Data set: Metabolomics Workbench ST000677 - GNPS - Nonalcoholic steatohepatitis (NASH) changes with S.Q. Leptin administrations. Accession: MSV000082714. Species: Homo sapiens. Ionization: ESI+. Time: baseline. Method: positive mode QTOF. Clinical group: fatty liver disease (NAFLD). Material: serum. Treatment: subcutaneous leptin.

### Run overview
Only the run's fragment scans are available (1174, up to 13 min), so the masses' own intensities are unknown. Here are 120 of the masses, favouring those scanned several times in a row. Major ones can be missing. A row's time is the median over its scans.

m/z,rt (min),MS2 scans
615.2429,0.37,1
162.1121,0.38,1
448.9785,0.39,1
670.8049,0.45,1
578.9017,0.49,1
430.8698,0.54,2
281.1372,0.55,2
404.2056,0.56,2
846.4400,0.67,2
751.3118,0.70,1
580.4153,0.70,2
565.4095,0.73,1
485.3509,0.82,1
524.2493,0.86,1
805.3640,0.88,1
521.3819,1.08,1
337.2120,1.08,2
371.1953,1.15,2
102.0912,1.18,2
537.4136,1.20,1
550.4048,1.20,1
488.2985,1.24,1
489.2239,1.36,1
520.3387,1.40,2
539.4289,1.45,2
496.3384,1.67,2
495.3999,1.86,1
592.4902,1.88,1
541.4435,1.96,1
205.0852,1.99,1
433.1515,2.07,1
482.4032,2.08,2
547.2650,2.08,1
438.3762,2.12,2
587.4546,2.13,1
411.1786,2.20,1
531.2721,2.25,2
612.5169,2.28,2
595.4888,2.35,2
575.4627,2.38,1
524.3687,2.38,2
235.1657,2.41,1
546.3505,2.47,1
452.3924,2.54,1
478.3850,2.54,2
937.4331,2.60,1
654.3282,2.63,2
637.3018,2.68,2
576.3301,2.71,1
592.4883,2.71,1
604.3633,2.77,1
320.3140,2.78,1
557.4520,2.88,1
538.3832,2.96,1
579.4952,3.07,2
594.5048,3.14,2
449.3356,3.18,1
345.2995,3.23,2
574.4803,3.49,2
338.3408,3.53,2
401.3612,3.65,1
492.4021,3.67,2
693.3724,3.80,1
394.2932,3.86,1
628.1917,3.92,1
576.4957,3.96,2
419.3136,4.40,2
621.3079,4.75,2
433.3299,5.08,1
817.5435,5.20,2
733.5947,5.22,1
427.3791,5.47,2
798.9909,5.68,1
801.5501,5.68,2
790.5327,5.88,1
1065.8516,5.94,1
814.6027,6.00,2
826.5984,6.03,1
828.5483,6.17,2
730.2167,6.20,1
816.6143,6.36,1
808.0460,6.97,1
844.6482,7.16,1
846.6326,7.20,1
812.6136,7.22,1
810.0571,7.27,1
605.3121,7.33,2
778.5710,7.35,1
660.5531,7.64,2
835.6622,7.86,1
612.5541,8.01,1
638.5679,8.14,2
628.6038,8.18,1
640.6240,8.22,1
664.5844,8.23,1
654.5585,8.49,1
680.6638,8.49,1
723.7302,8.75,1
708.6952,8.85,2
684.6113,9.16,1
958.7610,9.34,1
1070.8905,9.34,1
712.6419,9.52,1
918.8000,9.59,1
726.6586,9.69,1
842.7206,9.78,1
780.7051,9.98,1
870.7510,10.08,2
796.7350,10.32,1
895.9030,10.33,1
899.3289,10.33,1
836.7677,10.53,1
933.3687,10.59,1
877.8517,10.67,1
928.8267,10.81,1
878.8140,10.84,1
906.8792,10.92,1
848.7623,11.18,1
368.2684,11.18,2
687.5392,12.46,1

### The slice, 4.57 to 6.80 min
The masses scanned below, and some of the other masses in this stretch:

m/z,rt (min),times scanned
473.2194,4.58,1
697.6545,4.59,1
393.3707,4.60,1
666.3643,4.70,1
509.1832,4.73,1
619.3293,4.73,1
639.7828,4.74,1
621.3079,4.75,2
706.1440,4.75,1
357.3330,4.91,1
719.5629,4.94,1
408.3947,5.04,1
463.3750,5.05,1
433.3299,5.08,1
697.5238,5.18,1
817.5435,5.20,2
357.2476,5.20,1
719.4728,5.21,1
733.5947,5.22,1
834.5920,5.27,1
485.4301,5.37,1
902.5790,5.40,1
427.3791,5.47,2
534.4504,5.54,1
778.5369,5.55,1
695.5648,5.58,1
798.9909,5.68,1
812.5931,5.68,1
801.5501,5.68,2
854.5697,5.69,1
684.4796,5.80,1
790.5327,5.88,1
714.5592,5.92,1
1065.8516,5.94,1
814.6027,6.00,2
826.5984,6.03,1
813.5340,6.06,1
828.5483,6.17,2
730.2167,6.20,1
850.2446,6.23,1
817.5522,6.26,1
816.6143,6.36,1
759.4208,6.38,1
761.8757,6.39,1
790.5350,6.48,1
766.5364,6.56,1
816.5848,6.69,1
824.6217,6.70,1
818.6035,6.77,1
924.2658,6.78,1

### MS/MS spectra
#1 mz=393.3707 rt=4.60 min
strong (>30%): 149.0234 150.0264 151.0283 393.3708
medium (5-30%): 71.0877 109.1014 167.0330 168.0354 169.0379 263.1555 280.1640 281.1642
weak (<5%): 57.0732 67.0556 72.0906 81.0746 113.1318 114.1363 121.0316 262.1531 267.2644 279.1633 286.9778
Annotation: Best ion formula, uncertain: C26H49O2+. This ion alone may not settle the call. Much of the strong signal is not assigned to this ion.

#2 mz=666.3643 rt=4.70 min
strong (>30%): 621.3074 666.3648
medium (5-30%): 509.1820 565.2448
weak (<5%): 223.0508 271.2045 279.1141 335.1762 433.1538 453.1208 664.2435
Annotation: Neutral losses: C2H7N to 621.3074. Ranked ion formulas (unconfirmed): C29H57NNaO14+ 0.12.

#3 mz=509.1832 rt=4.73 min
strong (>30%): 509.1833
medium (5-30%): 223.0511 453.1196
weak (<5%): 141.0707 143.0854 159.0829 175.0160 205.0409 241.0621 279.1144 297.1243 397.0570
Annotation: Reads as metal adduct ion.

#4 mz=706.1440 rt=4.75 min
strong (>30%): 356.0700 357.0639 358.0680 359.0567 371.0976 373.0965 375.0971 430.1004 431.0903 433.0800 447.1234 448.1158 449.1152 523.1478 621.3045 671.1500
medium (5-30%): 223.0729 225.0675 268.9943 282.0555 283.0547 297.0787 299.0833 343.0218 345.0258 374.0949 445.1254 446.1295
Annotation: Ranked ion formulas (unconfirmed): C31H32NO16S+ 0.16.

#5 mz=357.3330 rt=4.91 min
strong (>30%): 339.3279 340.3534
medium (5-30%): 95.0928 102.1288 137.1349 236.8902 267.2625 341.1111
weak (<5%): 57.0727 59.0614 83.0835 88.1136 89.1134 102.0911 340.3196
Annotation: Best ion formula, uncertain: C22H45O3+. A better scan would help confirm this.

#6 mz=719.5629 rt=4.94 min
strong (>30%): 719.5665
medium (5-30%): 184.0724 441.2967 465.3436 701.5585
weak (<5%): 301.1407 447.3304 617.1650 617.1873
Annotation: Likely formula C39H79N2O7P ([M+H]+, ion C39H80N2O7P+). A better scan would help confirm this.
Annotated peaks: 719.5665 precursor; 701.5585 C39H78N2O6P+; 465.3436 C23H50N2O5P+; 441.2967 C21H46O7P+; 184.0724 C5H15NO4P+

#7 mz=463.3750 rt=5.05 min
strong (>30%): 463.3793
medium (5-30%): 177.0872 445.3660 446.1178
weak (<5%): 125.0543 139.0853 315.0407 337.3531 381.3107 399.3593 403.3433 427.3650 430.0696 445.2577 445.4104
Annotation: Neutral losses: H2O to 445.3660, CH2O2 + H2O to 399.3593.

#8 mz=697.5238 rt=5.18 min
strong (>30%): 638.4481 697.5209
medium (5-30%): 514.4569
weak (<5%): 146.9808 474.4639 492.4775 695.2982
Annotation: Best ion formula, uncertain: C37H75N2NaO6P+. A better scan would help confirm this.

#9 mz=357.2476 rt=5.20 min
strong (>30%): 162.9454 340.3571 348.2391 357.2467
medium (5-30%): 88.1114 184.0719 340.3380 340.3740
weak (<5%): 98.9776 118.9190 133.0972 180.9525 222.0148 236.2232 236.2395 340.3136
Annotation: Small ions: 133.0972 C5H13N2O2+, 88.1114 C5H14N+.

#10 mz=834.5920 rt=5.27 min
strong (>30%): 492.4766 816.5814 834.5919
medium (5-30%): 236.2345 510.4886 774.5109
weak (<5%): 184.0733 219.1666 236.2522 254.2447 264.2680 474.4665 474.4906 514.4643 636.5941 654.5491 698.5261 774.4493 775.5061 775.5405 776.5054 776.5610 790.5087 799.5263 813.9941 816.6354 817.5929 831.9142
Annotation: Tentatively the lipid Hex2Cer 32:1;O2 (C44H83NO13, [M+H]+).
Annotated peaks: 834.5919 precursor; 816.5814 C44H82NO12+; 774.5109 C41H74O13+•; 510.4886 C32H64NO3+; 492.4766 C32H62NO2+; 474.4665 C32H60NO+; 264.2680 C18H34N+

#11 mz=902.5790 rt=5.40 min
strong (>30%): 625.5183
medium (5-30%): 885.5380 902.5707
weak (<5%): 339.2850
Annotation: Best ion formula, uncertain: C45H85NNaO15+. This ion alone may not settle the call.
Annotated peaks: 902.5707 precursor; 625.5183 C39H70NaO4+

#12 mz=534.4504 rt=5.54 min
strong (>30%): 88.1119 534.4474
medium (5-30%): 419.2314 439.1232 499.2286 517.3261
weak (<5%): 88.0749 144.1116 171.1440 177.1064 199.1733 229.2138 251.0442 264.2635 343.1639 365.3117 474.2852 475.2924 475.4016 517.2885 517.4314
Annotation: Small ions: 88.1119 C5H14N+, 88.0749 C4H10NO+.

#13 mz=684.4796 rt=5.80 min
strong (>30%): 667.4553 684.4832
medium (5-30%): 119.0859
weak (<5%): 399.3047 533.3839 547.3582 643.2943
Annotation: Neutral losses: NH3 to 667.4553. Ranked ion formulas (unconfirmed): C34H71NO10P+ 0.81. If C34H71NO10P+: fragments: 667.4553 C34H68O10P+, 119.0859 C9H11+.

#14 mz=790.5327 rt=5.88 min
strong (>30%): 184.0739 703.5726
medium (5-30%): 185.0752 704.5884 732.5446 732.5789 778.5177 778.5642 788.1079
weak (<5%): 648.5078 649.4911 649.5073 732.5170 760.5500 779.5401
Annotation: Best ion formula, uncertain: C43H78NNaO8P+. A better scan would help confirm this.

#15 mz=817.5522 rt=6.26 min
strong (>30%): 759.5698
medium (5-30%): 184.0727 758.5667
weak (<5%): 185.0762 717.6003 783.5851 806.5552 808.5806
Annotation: Best ion formula, uncertain: C45H80NNaO8P+. The selected precursor is its M+1 isotope peak.

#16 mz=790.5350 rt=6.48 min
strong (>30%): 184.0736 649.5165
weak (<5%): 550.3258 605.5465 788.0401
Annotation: Best ion formula, uncertain: C45H77NO8P+.

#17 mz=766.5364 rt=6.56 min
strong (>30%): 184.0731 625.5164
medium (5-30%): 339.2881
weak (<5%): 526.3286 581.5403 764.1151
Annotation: The ion is C43H77NO8P+.

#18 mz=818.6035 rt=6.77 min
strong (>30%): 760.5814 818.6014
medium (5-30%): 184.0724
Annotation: Best ion formula, uncertain: C48H85NO7P+. A better scan would help confirm this.

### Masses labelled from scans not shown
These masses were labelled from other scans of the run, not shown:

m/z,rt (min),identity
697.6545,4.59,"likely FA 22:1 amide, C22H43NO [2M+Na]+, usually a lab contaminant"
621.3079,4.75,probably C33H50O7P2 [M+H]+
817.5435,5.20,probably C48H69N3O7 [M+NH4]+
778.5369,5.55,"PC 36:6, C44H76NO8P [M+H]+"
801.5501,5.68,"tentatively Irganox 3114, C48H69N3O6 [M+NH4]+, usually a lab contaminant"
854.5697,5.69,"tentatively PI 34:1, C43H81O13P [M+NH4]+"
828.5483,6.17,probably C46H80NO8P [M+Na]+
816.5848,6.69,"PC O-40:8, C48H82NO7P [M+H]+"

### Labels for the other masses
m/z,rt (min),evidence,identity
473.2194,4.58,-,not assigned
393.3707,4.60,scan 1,tentatively C26H49O2+ (the spectrum may be mixed)
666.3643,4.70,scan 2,not assigned
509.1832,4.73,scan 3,probably a metal adduct ion
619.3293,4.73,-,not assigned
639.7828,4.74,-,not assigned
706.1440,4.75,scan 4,not assigned
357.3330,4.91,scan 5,tentatively C22H45O3+
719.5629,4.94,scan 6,probably C39H79N2O7P [M+H]+
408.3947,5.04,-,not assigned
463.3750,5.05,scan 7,not assigned
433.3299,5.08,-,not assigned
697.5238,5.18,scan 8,tentatively C37H75N2NaO6P+
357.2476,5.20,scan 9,not assigned
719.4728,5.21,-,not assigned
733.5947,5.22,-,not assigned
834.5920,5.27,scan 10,"tentatively Hex2Cer 32:1;O2, C44H83NO13 [M+H]+"
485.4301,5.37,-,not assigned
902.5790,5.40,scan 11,tentatively C45H85NNaO15+
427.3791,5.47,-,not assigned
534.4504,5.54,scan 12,not assigned
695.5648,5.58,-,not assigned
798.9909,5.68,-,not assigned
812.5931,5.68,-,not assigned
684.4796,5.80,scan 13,not assigned
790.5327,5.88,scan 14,tentatively C43H78NNaO8P+
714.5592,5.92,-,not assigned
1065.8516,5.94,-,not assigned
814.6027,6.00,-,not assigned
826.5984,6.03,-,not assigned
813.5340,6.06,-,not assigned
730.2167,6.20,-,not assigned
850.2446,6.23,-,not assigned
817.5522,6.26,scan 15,perhaps an isotope peak of C45H80NNaO8P+
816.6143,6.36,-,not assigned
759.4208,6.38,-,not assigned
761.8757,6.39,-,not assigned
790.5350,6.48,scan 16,tentatively C45H77NO8P+
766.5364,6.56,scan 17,probably C43H77NO8P+
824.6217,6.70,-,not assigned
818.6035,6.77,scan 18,tentatively C48H85NO7P+
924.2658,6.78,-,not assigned